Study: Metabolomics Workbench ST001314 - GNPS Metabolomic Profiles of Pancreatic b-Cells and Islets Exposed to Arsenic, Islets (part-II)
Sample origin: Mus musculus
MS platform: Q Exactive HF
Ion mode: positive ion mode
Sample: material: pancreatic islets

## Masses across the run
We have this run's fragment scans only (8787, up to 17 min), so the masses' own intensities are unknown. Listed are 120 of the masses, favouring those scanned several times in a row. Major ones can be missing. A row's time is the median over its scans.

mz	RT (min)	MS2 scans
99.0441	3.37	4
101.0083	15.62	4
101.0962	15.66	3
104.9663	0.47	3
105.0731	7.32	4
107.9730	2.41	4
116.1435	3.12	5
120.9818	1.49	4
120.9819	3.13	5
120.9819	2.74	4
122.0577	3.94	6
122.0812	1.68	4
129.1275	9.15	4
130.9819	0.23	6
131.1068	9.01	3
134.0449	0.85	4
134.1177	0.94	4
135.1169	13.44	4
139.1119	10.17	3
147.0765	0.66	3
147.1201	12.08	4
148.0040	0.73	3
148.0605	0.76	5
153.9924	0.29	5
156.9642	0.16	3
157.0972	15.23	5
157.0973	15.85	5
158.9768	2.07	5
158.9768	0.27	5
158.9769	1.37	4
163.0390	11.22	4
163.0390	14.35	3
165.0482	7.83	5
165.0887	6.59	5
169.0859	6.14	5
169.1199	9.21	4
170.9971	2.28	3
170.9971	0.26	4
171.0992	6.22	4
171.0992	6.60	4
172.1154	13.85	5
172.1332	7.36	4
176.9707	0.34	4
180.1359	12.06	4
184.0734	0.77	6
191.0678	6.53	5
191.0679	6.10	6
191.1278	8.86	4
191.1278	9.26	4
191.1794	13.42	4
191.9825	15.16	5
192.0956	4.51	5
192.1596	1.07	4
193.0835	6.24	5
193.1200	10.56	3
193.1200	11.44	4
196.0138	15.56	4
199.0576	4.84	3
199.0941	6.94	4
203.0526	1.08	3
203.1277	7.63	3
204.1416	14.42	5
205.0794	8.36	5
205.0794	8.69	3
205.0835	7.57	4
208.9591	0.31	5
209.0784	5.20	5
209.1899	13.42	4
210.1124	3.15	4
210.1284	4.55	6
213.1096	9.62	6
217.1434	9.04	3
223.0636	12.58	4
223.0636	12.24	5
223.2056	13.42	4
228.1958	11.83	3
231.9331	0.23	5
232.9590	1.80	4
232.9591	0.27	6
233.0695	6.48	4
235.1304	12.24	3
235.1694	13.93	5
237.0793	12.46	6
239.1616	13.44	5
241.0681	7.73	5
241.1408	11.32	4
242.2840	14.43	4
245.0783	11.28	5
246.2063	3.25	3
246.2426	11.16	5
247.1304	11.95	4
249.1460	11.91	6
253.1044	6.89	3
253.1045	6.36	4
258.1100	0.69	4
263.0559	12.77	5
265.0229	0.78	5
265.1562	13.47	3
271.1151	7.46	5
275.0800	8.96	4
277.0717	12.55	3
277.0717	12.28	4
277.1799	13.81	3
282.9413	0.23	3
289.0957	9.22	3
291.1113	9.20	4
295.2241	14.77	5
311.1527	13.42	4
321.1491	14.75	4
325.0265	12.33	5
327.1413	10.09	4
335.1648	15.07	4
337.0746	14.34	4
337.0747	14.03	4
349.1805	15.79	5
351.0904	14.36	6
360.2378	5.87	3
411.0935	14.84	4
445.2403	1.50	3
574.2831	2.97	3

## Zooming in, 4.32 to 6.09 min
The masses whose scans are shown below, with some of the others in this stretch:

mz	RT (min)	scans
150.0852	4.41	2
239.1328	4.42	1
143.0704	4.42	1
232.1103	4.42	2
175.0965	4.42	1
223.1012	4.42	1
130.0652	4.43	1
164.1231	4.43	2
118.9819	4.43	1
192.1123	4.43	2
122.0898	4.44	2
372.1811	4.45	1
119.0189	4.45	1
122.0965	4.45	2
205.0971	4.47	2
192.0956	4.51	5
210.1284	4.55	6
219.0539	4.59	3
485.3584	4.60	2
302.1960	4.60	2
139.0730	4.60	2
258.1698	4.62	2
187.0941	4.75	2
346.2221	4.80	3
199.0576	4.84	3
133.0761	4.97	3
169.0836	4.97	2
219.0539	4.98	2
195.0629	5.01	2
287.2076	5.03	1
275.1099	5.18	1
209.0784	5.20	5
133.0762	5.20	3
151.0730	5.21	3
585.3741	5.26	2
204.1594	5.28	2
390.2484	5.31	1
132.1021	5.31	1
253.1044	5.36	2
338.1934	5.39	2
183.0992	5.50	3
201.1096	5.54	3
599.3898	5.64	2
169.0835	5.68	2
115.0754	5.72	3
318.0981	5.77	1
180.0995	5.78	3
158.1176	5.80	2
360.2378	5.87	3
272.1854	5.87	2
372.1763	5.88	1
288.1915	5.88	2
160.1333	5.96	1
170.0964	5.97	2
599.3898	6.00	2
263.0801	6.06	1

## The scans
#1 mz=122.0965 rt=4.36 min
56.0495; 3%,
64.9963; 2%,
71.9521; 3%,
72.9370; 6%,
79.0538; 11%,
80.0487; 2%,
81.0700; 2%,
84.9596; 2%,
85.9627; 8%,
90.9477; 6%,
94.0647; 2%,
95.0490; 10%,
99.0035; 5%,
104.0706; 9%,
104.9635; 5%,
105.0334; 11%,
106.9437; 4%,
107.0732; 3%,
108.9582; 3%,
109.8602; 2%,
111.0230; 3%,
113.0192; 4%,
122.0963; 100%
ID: Best ion formula, uncertain: C8H12N+. The call may need more than this one scan.

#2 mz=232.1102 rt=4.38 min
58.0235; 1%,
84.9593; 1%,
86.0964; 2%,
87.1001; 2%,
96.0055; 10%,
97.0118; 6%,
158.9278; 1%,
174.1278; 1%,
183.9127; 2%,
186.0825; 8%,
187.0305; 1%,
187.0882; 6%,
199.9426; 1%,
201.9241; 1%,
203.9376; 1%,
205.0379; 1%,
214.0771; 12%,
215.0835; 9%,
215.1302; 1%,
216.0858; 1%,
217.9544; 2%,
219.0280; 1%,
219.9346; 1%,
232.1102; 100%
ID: Mass differences fit NH3 to 215.0835, CH3NO to 187.0882.

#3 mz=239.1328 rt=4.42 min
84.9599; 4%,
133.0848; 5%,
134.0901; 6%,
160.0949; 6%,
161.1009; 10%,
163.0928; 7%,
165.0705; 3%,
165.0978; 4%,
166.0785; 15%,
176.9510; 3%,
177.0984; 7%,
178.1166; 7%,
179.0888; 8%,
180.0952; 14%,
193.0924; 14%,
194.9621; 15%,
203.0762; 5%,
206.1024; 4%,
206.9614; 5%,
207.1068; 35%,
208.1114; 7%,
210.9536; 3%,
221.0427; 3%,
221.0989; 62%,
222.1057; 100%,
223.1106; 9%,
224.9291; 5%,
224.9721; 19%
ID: Mass differences fit NH3 to 222.1057, CH4O to 207.1068.

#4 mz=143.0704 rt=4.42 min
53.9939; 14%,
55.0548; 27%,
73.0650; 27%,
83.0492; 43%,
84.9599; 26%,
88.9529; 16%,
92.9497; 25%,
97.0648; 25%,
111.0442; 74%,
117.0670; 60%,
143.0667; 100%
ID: Mass differences fit CH4O to 111.0442, CH2O2 to 97.0648, C2H4O2 to 83.0492.

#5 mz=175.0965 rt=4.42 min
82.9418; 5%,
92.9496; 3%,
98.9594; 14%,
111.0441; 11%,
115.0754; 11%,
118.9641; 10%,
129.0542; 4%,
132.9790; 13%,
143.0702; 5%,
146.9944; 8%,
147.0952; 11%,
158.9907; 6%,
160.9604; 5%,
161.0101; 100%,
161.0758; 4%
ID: Mass differences fit C2H4O2 to 115.0754.

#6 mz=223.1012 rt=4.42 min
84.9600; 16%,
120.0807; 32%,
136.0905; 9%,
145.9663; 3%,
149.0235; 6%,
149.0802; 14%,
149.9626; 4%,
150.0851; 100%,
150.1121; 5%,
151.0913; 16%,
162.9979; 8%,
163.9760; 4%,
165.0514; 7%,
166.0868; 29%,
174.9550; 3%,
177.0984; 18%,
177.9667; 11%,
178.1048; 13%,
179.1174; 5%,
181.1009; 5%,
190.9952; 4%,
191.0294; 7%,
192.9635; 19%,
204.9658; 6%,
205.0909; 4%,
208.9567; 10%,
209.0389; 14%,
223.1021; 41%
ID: No confident match or formula.

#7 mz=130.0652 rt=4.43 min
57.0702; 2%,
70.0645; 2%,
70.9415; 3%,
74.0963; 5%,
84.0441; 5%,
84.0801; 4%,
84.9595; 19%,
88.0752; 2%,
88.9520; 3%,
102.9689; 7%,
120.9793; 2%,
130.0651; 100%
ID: Best ion formula, uncertain: C9H8N+. The call may need more than this one scan.

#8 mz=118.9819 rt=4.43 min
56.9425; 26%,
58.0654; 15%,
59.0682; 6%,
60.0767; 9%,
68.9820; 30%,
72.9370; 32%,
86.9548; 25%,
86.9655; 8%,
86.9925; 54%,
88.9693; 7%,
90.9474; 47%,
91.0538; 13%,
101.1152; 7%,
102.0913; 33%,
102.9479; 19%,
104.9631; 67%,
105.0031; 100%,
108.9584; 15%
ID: Reads as inorganic or metal-containing ion. This scan alone may not settle the call.

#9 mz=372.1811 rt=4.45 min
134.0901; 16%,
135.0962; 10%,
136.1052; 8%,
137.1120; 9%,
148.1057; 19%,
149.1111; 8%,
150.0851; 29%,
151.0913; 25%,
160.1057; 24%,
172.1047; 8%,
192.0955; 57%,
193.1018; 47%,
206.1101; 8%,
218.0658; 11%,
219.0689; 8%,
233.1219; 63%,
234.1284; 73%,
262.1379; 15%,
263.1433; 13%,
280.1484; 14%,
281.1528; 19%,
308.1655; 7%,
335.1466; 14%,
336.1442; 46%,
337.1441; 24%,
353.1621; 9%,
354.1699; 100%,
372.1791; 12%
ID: Mass differences fit H2O to 354.1699, H2O + NH3 to 337.1441.

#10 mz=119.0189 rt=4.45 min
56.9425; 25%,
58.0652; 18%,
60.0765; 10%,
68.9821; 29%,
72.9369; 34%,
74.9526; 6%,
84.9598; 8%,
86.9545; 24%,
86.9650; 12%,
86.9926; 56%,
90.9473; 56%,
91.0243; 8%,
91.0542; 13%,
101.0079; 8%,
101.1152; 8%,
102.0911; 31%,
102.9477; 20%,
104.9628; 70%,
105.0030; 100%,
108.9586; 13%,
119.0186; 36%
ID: Mass differences fit CH4O to 86.9926.

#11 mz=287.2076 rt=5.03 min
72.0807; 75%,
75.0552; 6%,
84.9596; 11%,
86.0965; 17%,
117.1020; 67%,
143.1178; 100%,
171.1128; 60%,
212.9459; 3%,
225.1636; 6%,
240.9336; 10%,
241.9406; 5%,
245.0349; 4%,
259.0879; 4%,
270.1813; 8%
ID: C13H27N4O3+; most likely C13H26N4O3 as [M+H]+. No structure assigned. Class: Carboxylic acids and derivatives.
Ranked candidates for C13H26N4O3 [M+H]+: CC(C)CC(NC(=O)CN)C(=O)NC(C(N)=O)C(C)C (in silico), p=5%; CCC(C)C(NC(=O)CN)C(=O)NC(C(N)=O)C(C)C (in silico), p=5%; none of these, p=90%
Peak assignments: m/z 270.1813 C13H24N3O3+ (loss of NH3); m/z 171.1128 C8H15N2O2+; m/z 143.1178 C7H15N2O+; m/z 117.1020 C5H13N2O+; m/z 86.0965 C5H12N+; m/z 75.0552 C2H7N2O+; m/z 72.0807 C4H10N+

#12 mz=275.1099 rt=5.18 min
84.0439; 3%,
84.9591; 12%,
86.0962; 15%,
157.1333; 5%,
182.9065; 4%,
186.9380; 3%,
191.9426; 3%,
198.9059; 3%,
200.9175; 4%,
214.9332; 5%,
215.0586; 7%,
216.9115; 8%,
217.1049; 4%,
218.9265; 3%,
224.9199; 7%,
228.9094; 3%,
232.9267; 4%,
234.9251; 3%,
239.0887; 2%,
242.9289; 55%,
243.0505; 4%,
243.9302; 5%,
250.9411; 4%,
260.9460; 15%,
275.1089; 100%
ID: Unassigned.

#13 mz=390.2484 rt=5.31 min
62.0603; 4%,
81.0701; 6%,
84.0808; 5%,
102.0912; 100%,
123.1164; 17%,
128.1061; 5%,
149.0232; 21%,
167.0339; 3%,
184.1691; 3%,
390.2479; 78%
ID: Best ion formula, uncertain: C19H36NO7+.
Peak assignments: m/z 390.2479 C19H36NO7+ precursor; m/z 149.0232 C8H5O3+; m/z 128.1061 C7H14NO+; m/z 123.1164 C9H15+; m/z 102.0912 C5H12NO+; m/z 84.0808 C5H10N+; m/z 81.0701 C6H9+; m/z 62.0603 C2H8NO+

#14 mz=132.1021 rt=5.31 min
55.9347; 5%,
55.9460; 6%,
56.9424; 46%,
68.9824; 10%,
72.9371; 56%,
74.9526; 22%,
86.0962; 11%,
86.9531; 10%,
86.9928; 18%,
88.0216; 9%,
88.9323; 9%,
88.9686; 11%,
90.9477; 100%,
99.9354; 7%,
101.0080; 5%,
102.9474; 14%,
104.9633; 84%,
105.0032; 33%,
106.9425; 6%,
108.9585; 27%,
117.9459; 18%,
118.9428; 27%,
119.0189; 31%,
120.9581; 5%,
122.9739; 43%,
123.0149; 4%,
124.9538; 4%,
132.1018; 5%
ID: Composition C6H14NO2+; not identified further. Much of the strong signal is not assigned to this ion.

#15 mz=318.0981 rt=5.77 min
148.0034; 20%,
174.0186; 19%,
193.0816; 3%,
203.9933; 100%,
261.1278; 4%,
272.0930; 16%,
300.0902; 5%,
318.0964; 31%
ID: C11H21NNaO6S+; most likely C11H21NO6S as [M+Na]+. No structure assigned. Class: Fatty Acyls.
Peak assignments: m/z 318.0964 C11H21NNaO6S+ precursor; m/z 272.0930 C10H19NNaO4S+ (loss of CH2O2); m/z 203.9933 C4H7NNaO5S+

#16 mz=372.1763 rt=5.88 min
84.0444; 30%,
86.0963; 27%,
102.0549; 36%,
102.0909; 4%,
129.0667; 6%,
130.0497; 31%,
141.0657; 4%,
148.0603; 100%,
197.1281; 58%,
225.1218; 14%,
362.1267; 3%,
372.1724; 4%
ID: C16H26N3O7+; most likely C16H25N3O7 as [M+H]+. No structure assigned. Class: Polypeptides.
Ranked candidates: CC(C)CC(NC(=O)C1CCC(=O)N1)C(=O)NC(CCC(=O)O)C(=O)O as [M+H]+ (in silico), p=15%; Glu-Leu-Glu, CC(C)CC(NC(=O)C(N)CCC(=O)O)C(=O)NC(CCC(=O)O)C(=O)O as [M+H-H2O]+, p=10%; none of these, p=75%
Peak assignments: m/z 372.1724 C16H26N3O7+ precursor; m/z 197.1281 C10H17N2O2+; m/z 148.0603 C5H10NO4+; m/z 130.0497 C5H8NO3+; m/z 102.0549 C4H8NO2+; m/z 86.0963 C5H12N+; m/z 84.0444 C4H6NO+

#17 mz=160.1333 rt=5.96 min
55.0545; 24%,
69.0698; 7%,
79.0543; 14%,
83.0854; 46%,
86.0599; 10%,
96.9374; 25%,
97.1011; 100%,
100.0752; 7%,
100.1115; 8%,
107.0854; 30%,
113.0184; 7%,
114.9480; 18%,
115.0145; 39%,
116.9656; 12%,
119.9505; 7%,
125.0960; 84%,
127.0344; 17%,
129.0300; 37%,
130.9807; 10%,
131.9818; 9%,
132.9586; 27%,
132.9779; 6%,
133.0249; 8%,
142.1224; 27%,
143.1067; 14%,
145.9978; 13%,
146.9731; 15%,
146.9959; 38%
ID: Composition C8H18NO2+; not identified further.
Peak assignments: m/z 143.1067 C8H15O2+ (loss of NH3); m/z 142.1224 C8H16NO+ (loss of H2O); m/z 125.0960 C8H13O+ (loss of H2O + NH3); m/z 107.0854 C8H11+ (loss of 2 H2O + NH3); m/z 100.1115 C6H14N+ (loss of C2H4O2); m/z 100.0752 C5H10NO+ (loss of C3H8O); m/z 97.1011 C7H13+ (loss of CH5NO2); m/z 86.0599 C4H8NO+ (loss of C4H10O); m/z 83.0854 C6H11+ (loss of C2H7NO2); m/z 79.0543 C6H7+; m/z 69.0698 C5H9+ (loss of C3H9NO2); m/z 55.0545 C4H7+

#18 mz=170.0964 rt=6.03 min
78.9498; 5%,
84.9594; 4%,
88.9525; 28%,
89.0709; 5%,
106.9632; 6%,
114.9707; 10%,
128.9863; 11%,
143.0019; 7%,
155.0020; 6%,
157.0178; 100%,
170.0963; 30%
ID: Best ion formula, uncertain: C12H12N+. Much of the strong signal is not assigned to this ion.

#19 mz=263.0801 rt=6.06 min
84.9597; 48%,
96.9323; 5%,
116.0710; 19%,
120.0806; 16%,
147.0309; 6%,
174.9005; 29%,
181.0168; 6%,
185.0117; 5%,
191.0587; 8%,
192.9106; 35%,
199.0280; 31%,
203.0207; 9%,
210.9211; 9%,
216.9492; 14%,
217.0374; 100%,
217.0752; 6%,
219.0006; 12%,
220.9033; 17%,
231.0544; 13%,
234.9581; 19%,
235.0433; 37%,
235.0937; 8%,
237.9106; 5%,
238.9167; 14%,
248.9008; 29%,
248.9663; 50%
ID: Mass differences fit CH4O to 231.0544, C2H6O to 217.0374.

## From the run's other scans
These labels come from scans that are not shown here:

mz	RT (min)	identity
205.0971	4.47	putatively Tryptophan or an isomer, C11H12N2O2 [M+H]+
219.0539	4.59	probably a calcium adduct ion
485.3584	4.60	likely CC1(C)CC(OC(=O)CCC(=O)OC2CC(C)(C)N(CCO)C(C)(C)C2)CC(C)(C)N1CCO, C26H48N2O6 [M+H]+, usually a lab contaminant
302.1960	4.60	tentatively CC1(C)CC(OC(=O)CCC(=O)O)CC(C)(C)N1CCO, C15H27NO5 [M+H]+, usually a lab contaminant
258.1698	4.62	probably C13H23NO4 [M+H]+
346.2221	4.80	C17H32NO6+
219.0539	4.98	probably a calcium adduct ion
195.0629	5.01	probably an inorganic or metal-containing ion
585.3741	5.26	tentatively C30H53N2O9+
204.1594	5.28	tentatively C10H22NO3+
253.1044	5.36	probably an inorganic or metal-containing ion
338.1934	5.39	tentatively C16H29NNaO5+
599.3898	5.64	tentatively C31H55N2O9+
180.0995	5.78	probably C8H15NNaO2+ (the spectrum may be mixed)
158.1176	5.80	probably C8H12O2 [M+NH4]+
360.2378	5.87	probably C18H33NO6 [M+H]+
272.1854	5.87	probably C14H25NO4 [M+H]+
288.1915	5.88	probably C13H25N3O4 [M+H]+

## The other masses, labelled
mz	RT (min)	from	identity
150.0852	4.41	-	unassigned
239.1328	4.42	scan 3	unassigned
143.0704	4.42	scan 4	unassigned
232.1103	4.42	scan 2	unassigned
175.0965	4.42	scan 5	unassigned
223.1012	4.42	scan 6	unassigned
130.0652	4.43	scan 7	tentatively C9H8N+
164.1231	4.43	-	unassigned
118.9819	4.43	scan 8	probably an inorganic or metal-containing ion
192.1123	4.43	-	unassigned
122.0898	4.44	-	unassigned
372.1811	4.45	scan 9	unassigned
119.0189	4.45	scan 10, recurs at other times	unassigned (perhaps background, or a peak's tail)
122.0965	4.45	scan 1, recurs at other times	tentatively C8H12N+ (perhaps background, or a peak's tail)
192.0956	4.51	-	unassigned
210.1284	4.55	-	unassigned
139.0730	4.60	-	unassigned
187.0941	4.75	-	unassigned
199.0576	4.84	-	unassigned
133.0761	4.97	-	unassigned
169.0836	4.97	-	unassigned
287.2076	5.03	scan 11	probably C13H26N4O3 [M+H]+
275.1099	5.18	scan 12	unassigned
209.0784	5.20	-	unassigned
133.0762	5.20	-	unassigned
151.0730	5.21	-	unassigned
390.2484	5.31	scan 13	tentatively C19H36NO7+
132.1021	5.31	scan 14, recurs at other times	probably C6H14NO2+ (the spectrum may be mixed) (perhaps background, or a peak's tail)
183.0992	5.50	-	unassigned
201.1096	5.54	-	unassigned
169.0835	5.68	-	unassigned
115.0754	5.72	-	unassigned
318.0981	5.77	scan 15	probably C11H21NO6S [M+Na]+
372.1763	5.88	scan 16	probably C16H25N3O7 [M+H]+
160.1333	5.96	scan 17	C8H18NO2+
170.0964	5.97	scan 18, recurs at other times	tentatively C12H12N+ (the spectrum may be mixed) (perhaps background, or a peak's tail)
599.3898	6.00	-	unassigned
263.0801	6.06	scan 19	unassigned